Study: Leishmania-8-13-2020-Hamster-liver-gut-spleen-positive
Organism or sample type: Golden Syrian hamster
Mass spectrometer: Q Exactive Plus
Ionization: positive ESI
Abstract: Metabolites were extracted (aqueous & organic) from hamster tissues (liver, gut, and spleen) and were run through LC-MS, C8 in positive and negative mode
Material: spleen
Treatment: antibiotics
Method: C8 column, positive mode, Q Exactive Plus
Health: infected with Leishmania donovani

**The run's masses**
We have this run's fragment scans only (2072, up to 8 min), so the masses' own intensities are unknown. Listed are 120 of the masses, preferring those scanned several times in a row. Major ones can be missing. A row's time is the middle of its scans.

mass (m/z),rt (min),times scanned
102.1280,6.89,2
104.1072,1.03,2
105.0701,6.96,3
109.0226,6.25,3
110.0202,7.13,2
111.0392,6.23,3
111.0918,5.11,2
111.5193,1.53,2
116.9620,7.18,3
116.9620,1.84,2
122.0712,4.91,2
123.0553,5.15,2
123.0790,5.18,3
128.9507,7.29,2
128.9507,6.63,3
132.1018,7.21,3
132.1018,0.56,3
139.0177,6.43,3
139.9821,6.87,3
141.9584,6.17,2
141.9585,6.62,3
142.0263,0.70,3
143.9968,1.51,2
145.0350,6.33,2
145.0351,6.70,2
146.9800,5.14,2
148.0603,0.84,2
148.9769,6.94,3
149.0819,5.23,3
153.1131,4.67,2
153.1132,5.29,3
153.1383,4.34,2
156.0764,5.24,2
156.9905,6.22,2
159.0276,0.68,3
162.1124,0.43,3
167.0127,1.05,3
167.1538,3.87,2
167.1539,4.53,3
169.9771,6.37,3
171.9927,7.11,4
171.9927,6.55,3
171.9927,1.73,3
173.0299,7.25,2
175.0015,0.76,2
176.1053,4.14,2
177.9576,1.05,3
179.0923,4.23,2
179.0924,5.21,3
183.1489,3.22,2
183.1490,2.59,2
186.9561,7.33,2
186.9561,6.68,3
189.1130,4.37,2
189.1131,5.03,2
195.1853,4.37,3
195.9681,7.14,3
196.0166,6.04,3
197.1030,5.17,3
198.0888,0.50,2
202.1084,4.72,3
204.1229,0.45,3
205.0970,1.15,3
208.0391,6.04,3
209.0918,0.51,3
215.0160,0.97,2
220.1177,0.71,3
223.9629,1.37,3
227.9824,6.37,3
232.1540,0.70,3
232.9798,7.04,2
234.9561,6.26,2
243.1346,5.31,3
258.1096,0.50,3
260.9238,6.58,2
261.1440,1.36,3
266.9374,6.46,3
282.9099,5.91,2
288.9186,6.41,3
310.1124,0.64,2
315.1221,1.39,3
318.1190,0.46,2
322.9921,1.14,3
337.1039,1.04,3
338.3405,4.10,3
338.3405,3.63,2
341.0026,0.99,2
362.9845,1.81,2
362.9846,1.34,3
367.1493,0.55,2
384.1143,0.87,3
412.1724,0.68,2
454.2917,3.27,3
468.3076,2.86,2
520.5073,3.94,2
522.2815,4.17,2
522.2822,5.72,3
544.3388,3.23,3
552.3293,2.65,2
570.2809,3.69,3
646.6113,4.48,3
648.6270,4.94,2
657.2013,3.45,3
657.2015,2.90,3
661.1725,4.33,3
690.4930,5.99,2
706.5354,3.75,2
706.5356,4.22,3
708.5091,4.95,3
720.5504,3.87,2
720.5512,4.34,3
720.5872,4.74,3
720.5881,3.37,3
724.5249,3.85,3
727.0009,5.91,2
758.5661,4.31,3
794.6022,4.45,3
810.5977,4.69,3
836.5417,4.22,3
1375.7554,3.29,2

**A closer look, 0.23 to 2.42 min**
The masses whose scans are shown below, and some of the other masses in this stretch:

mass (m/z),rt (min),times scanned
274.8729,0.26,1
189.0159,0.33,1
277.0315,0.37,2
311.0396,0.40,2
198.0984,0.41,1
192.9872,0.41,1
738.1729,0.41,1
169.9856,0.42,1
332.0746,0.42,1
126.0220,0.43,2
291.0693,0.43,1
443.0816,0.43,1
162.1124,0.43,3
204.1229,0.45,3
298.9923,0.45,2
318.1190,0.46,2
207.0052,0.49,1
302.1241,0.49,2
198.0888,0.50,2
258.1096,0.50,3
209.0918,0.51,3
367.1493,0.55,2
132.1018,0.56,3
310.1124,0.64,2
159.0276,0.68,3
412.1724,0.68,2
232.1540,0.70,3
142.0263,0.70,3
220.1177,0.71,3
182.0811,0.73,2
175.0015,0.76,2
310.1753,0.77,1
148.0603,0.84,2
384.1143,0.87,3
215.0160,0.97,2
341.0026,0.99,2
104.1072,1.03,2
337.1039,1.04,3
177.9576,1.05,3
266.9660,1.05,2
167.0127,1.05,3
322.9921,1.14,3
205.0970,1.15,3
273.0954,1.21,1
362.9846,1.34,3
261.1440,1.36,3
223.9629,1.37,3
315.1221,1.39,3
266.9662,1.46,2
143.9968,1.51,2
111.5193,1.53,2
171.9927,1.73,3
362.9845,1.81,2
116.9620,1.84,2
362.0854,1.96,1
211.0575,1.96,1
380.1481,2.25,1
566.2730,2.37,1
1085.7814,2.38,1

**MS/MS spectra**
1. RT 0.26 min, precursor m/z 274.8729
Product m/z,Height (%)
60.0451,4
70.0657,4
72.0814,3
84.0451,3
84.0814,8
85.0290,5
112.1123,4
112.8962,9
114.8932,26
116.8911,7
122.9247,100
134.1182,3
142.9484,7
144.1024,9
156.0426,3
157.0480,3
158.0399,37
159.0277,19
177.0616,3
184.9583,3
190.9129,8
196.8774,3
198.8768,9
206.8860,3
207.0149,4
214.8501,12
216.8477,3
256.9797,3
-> Unknown.

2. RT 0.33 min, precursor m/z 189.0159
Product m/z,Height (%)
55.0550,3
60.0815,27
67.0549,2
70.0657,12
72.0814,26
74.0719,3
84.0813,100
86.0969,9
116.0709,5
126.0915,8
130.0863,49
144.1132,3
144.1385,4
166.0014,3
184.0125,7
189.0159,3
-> No confident match or formula.

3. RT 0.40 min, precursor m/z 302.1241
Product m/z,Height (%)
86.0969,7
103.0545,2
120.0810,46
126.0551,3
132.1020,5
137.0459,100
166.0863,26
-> Tentative formulas, best first: C14H24NO2S2+, score 0.20. By mass alone: 120.0810 C8H10N+, 86.0969 C5H12N+. Commonly read as 120.0810 (phenylalanine immonium), though other structures fit.

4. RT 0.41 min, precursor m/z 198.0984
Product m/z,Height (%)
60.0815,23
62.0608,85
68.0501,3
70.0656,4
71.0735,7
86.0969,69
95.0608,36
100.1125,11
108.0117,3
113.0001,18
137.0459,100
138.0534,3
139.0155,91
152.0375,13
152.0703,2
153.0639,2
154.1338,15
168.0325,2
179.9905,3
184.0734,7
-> By mass alone: 95.0608 C5H7N2+, 62.0608 C2H8NO+, 60.0815 C3H10N+.

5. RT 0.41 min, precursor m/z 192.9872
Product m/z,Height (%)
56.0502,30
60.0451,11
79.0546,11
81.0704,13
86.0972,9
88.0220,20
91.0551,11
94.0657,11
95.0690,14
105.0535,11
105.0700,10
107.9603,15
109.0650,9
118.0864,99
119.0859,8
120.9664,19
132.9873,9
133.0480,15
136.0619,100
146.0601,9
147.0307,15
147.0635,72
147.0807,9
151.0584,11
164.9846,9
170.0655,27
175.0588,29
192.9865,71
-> Unknown.

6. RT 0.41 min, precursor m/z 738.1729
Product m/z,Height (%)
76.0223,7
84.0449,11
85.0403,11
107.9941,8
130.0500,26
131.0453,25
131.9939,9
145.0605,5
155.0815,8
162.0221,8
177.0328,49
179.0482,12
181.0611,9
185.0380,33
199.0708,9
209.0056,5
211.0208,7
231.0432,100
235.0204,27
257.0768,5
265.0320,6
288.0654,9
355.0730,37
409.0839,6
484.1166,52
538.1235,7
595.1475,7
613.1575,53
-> By mass alone: 130.0500 C5H8NO3+, 85.0403 C3H5N2O+, 84.0449 C4H6NO+.

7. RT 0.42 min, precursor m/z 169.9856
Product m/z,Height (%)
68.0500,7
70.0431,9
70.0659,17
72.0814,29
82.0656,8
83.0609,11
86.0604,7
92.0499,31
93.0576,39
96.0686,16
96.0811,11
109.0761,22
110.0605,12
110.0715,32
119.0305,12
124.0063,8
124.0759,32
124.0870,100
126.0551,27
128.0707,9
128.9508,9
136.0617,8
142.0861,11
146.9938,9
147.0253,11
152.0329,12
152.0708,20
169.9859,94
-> Unassigned.

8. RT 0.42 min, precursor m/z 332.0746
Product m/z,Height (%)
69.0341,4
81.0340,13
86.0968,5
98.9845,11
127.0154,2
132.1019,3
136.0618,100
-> Tentatively Deoxyadenosine monophosphate, Nc1ncnc2c1ncn2C1CC(O)C(COP(=O)(O)O)O1 (C10H14N5O6P, [M+H]+). Estimated probability 0.66.
Chance of each structure for C10H14N5O6P [M+H]+:
- Deoxyadenosine monophosphate, Nc1ncnc2c1ncn2C1CC(O)C(COP(=O)(O)O)O1, p=66%
- Nc1ncc2ncn(C3CC(O)C(COP(=O)(O)O)O3)c2n1, p=3%
- not listed, p=31%
Fragment ions:
- 69.0341 C4H5O+
- 81.0340 C5H5O+
- 86.0968 C5H12N+
- 98.9845 H4O4P+
- 136.0618 C5H6N5+

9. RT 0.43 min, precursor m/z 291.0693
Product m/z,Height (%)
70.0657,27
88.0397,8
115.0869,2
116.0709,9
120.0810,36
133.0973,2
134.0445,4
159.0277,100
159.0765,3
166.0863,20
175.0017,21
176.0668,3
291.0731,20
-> [M+Na]+ of C10H12N4O5; a weak lead is Inosine, O=c1nc[nH]c2c1ncn2C1OC(CO)C(O)C1O or something close to it. Estimated probability 0.60. Class: Purine nucleosides.
Chance of each structure for C10H12N4O5 [M+Na]+:
- Inosine, O=c1nc[nH]c2c1ncn2C1OC(CO)C(O)C1O, p=41%
- O=C1N=CN=C2C1C=NN2C1OC(CO)C(O)C1O, p=4%
- 2-(hydroxymethyl)-5-(7H-purin-6-yloxy)oxolane-3,4-diol, OCC1OC(Oc2ncnc3nc[nH]c23)C(O)C1O, p=3%
- not listed, p=52%
Fragment ions:
- 70.0657 C4H8N+
- 88.0397 C3H6NO2+
- 116.0709 C5H10NO2+
- 120.0810 C8H10N+
- 159.0277 C5H4N4NaO+
- 166.0863 C9H12NO2+
- 291.0731 precursor

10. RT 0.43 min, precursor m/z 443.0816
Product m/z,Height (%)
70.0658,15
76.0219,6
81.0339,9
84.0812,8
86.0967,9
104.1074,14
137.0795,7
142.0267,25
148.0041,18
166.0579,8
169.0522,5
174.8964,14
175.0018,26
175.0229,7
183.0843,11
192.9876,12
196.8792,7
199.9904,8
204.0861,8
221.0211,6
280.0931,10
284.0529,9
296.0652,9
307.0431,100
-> By mass alone: 104.1074 C5H14NO+, 86.0967 C5H12N+, 84.0812 C5H10N+, 81.0339 C5H5O+, 70.0658 C4H8N+. Commonly read as 70.0658 (proline immonium), though other structures fit.

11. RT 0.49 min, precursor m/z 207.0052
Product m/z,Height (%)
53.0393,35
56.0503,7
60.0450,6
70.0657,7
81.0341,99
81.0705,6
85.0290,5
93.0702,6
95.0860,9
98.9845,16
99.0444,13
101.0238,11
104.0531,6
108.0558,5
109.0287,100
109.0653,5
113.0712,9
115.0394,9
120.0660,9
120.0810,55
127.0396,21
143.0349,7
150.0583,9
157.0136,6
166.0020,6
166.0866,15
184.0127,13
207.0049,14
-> Neutral losses: HPO3 to 127.0396, H3PO4 to 109.0287. By mass alone: 127.0396 C6H7O3+, 115.0394 C5H7O3+, 109.0287 C6H5O2+, 101.0238 C4H5O3+, 99.0444 C5H7O2+, 85.0290 C4H5O2+, 81.0341 C5H5O+, 53.0393 C4H5+.

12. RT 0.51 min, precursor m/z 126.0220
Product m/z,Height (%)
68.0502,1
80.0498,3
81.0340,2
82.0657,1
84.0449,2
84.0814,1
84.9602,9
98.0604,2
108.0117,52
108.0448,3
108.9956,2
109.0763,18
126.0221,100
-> Taurine, NCCS(=O)(=O)O; C2H7NO3S, [M+H]+. No standard was run. Estimated probability 0.97. Class: Organic sulfonic acids and derivatives.
Chance of each structure for C2H7NO3S [M+H]+:
- Taurine, NCCS(=O)(=O)O, p=97%
- not listed, p=3%
Fragment ions:
- 108.0117 C2H6NO2S+
- 108.9956 C2H5O3S+
- 126.0221 precursor

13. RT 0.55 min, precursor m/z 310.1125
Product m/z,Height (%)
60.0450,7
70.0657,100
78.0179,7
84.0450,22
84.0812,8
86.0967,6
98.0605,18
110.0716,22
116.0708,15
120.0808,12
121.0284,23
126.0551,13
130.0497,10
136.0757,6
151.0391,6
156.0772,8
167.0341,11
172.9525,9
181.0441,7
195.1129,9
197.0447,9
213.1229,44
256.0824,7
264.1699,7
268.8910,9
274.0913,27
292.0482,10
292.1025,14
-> Likely N-acetylneuraminate, CC(=O)NC1C(O)CC(O)(C(=O)O)OC1C(O)C(O)CO or a close isomer (C11H19NO9, [M+H]+). Estimated probability 0.83. Class: Organooxygen compounds.
Chance of each structure for C11H19NO9 [M+H]+:
- N-acetylneuraminate, CC(=O)NC1C(O)CC(O)(C(=O)O)OC1C(O)C(O)CO, p=45%
- Aceneuramic acid, CC(=O)NC(C(O)CC(=O)C(=O)O)C(O)C(O)C(O)CO, p=9%
- CC(=O)NC(C(O)C(O)CO)C1OC(O)(C(=O)O)CC1O, p=5%
- not listed, p=41%
Fragment ions:
- 60.0450 C2H6NO+
- 70.0657 C4H8N+
- 78.0179 CH4NO3+
- 84.0450 C4H6NO+
- 84.0812 C5H10N+
- 86.0967 C5H12N+
- 98.0605 C5H8NO+
- 116.0708 C5H10NO2+
- 120.0808 C8H10N+
- 121.0284 C7H5O2+
- 126.0551 C6H8NO2+
- 130.0497 C5H8NO3+
- 136.0757 C8H10NO+
- 151.0391 C8H7O3+
- 167.0341 C8H7O4+
- 197.0447 C9H9O5+
- 256.0824 C11H14NO6+
- 292.1025 C11H18NO8+

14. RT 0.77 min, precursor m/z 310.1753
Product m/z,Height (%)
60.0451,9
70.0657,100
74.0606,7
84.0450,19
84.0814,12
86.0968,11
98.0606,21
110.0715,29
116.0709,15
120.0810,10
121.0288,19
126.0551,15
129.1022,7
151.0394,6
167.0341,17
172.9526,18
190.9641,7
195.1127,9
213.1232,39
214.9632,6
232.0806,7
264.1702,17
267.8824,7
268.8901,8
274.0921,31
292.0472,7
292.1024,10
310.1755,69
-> [M+H]+ of C15H23N3O4; a weak lead is Pro-Pro-Pro, O=C(O)C1CCCN1C(=O)C1CCCN1C(=O)C1CCCN1 or something close to it. Estimated probability 0.67. Class: Polypeptides.
Fragment ions:
- 60.0451 C2H6NO+
- 70.0657 C4H8N+
- 74.0606 C3H8NO+
- 84.0450 C4H6NO+
- 84.0814 C5H10N+
- 86.0968 C5H12N+
- 98.0606 C5H8NO+
- 110.0715 C5H8N3+
- 116.0709 C5H10NO2+
- 120.0810 C8H10N+
- 121.0288 C7H5O2+
- 126.0551 C6H8NO2+
- 129.1022 C6H13N2O+
- 151.0394 C8H7O3+
- 167.0341 C8H7O4+
- 195.1127 C10H15N2O2+
- 213.1232 C10H17N2O3+
- 264.1702 C14H22N3O2+
- 310.1755 precursor

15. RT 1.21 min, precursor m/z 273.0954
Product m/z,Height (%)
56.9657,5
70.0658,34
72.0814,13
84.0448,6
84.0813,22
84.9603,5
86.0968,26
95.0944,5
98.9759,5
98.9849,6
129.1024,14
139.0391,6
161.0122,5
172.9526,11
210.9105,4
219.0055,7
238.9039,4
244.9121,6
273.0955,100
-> Best ion formula, uncertain: C11H14N4NaO3+. Another ion of the same compound would help confirm this. Estimated probability 0.71.
Fragment ions:
- 70.0658 C4H8N+
- 72.0814 C4H10N+
- 84.0448 C4H6NO+
- 84.0813 C5H10N+
- 86.0968 C5H12N+
- 139.0391 C7H7O3+
- 273.0955 precursor

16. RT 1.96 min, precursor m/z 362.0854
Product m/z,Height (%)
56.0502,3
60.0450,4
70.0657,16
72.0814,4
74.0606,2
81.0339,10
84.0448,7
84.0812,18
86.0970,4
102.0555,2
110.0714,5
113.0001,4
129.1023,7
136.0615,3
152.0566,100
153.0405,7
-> [M+H]+ of C11H16N5O7P; a weak lead is COP(=O)(O)OCC1OC(n2cnc3c(=O)[nH]c(N)nc32)CC1O or something close to it. Estimated probability 0.51.
Chance of each structure for C11H16N5O7P [M+H]+:
- COP(=O)(O)OCC1OC(n2cnc3c(=O)[nH]c(N)nc32)CC1O, p=23%
- not listed, p=77%
Fragment ions:
- 60.0450 C2H6NO+
- 70.0657 C4H8N+
- 72.0814 C4H10N+
- 81.0339 C5H5O+
- 84.0448 C4H6NO+
- 84.0812 C5H10N+
- 86.0970 C5H12N+
- 110.0714 C5H8N3+
- 129.1023 C6H13N2O+

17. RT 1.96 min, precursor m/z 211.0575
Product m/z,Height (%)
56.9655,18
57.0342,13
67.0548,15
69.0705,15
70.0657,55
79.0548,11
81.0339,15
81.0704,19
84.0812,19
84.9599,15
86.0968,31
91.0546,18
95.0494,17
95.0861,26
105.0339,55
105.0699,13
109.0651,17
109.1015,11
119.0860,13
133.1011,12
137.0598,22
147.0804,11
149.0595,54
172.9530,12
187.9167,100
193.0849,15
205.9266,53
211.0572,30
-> By mass alone: 109.0651 C7H9O+, 95.0494 C6H7O+, 81.0704 C6H9+, 81.0339 C5H5O+, 79.0548 C6H7+, 69.0705 C5H9+, 67.0548 C5H7+, 57.0342 C3H5O+.

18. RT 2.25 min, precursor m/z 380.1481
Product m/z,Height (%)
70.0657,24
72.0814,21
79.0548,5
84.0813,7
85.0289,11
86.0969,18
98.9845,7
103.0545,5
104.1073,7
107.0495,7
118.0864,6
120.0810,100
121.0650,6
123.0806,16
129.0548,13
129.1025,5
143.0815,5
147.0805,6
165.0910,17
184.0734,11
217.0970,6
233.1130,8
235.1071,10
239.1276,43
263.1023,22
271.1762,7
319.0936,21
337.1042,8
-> Tentative formulas, best first: C14H26N3O7S+, score 0.28. By mass alone: 143.0815 C6H11N2O2+, 120.0810 C8H10N+, 118.0864 C5H12NO2+, 107.0495 C7H7O+, 104.1073 C5H14NO+, 86.0969 C5H12N+, 85.0289 C4H5O2+, 84.0813 C5H10N+, 79.0548 C6H7+, 72.0814 C4H10N+, 70.0657 C4H8N+. Commonly read as 120.0810 (phenylalanine immonium), 70.0657 (proline immonium), though other structures fit.

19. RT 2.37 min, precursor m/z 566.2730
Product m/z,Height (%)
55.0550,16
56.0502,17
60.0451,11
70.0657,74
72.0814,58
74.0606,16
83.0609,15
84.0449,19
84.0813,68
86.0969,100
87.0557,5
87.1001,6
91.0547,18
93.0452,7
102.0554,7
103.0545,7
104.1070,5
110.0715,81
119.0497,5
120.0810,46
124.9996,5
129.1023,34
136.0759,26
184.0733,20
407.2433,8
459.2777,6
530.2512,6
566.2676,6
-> By mass alone: 120.0810 C8H10N+, 110.0715 C5H8N3+, 104.1070 C5H14NO+, 103.0545 C8H7+, 102.0554 C4H8NO2+, 93.0452 C5H5N2+, 91.0547 C7H7+, 87.0557 C3H7N2O+, 86.0969 C5H12N+, 84.0813 C5H10N+, 84.0449 C4H6NO+, 83.0609 C4H7N2+, 74.0606 C3H8NO+, 72.0814 C4H10N+, 70.0657 C4H8N+, 60.0451 C2H6NO+, 56.0502 C3H6N+, 55.0550 C4H7+. Commonly read as 120.0810 (phenylalanine immonium), 110.0715 (histidine immonium), 91.0547 (benzyl or tropylium), though other structures fit.

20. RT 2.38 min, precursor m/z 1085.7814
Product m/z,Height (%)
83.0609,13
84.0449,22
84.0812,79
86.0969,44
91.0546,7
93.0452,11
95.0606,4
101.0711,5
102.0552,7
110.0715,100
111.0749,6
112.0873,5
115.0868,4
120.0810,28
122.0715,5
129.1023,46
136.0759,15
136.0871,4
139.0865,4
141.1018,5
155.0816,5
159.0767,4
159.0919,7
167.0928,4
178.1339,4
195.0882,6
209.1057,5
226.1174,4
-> By mass alone: 159.0919 C10H11N2+, 120.0810 C8H10N+, 110.0715 C5H8N3+, 102.0552 C4H8NO2+, 101.0711 C4H9N2O+, 93.0452 C5H5N2+, 91.0546 C7H7+, 86.0969 C5H12N+, 84.0812 C5H10N+, 84.0449 C4H6NO+, 83.0609 C4H7N2+. Commonly read as 120.0810 (phenylalanine immonium), 110.0715 (histidine immonium), 86.0969 (leucine or isoleucine immonium), though other structures fit.

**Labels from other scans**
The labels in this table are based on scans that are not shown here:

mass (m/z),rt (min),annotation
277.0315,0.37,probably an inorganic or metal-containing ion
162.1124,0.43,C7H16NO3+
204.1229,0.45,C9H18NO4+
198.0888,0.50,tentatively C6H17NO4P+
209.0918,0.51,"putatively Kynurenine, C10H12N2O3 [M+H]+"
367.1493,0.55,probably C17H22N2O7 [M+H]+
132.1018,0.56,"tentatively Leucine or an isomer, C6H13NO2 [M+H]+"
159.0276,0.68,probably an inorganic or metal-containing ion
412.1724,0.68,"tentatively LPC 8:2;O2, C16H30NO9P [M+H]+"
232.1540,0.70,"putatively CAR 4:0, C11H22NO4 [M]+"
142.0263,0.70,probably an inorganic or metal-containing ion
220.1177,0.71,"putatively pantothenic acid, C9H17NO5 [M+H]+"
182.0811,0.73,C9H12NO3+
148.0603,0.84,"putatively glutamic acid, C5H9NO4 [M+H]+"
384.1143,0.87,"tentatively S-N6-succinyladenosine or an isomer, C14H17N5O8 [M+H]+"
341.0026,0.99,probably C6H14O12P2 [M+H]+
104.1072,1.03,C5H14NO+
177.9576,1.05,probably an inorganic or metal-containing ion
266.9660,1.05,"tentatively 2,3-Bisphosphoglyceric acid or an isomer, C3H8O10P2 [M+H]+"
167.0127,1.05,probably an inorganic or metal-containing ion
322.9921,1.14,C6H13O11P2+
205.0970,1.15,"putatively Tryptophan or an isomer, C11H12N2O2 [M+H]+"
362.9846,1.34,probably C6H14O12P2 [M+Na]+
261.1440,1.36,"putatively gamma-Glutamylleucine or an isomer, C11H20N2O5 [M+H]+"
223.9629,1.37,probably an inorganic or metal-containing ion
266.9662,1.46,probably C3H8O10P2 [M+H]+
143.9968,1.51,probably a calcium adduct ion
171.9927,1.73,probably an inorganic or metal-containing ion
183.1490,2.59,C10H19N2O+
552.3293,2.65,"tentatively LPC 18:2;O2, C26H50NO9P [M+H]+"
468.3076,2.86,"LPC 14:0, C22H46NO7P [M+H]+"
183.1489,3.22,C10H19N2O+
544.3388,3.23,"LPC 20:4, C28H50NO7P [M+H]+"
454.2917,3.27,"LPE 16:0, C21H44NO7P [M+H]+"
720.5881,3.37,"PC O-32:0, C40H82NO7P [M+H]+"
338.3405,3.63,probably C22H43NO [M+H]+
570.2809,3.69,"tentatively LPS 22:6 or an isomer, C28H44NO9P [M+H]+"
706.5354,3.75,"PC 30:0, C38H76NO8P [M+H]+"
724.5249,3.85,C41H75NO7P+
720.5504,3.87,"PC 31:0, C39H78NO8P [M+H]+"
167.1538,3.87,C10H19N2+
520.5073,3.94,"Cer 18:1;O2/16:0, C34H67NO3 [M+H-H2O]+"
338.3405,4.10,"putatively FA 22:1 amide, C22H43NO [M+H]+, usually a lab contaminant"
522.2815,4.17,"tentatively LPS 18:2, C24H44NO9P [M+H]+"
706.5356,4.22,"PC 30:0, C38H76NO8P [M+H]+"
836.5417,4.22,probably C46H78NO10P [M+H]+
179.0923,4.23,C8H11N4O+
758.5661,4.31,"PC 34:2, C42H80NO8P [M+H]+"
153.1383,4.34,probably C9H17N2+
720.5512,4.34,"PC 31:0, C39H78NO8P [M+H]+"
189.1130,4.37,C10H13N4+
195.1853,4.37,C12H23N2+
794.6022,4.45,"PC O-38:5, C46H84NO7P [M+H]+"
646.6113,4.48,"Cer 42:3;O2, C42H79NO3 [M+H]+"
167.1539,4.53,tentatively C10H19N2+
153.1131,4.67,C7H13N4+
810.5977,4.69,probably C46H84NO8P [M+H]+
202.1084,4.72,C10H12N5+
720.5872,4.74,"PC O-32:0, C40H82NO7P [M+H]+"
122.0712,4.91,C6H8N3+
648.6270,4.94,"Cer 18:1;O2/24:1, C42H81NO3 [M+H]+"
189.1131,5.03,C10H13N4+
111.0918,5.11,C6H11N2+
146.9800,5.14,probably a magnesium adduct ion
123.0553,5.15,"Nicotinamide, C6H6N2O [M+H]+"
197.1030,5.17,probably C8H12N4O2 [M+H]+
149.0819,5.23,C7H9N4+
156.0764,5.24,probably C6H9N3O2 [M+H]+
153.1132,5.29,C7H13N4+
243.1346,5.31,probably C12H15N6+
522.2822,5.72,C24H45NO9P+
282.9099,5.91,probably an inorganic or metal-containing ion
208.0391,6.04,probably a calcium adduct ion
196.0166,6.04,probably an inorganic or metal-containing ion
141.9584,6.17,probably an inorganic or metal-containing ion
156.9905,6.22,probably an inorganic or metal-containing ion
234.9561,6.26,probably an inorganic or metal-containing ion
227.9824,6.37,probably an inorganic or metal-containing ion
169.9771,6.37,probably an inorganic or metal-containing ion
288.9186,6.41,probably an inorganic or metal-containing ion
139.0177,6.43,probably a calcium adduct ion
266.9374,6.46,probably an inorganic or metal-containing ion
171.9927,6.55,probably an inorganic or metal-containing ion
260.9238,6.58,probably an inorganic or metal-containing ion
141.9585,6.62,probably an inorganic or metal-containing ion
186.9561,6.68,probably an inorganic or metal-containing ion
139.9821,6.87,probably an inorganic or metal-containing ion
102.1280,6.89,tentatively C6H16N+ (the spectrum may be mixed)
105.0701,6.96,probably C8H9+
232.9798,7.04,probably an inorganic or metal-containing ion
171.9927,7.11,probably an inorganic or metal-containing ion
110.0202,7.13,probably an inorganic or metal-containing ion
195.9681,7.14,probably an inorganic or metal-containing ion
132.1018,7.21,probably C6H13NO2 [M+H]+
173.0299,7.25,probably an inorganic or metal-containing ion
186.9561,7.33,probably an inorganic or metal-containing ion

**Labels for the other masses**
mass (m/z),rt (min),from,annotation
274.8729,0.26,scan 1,not assigned
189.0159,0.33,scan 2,not assigned
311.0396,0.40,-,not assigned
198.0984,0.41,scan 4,not assigned
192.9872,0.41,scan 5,not assigned
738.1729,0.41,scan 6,not assigned
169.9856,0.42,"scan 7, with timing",probably [M+2Na-H]+ of the molecule that gives 126.0220 (Taurine)
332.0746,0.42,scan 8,"tentatively Deoxyadenosine monophosphate, C10H14N5O6P [M+H]+"
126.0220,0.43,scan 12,"Taurine, C2H7NO3S [M+H]+"
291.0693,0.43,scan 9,"tentatively Inosine or an isomer, C10H12N4O5 [M+Na]+"
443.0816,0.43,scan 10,not assigned
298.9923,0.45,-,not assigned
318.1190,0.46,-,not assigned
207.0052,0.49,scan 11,not assigned
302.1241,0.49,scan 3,not assigned
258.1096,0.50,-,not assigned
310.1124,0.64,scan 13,"likely N-acetylneuraminate or an isomer, C11H19NO9 [M+H]+"
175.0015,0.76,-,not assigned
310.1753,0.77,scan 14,"tentatively Pro-Pro-Pro or an isomer, C15H23N3O4 [M+H]+"
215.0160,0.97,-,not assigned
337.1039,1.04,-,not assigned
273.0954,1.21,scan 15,tentatively C11H14N4NaO3+
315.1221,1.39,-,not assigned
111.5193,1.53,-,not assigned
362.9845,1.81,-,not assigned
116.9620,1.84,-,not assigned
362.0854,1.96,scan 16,"tentatively COP(=O)(O)OCC1OC(n2cnc3c(=O)[nH]c(N)nc32)CC1O or an isomer, C11H16N5O7P [M+H]+"
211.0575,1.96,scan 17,not assigned
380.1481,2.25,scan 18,not assigned
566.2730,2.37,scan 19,not assigned
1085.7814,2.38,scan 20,not assigned
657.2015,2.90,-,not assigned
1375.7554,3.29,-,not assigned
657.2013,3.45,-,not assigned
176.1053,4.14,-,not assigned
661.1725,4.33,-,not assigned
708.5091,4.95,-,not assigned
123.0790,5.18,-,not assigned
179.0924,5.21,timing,probably [M+H-H2O]+ of the molecule that gives 197.1030 (C8H12N4O2)
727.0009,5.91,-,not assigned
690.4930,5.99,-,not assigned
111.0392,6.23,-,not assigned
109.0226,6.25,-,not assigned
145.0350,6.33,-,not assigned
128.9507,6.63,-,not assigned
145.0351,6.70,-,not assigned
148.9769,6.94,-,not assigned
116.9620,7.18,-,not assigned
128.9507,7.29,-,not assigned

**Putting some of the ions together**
- At 0.43 min, 2 masses probably come from one molecule, Taurine (C2H7NO3S): 126.0220 [M+H]+ and 169.9856 [M+2Na-H]+.
- At 5.17 min, 2 masses probably come from one molecule, C8H12N4O2: 197.1030 [M+H]+ and 179.0924 [M+H-H2O]+.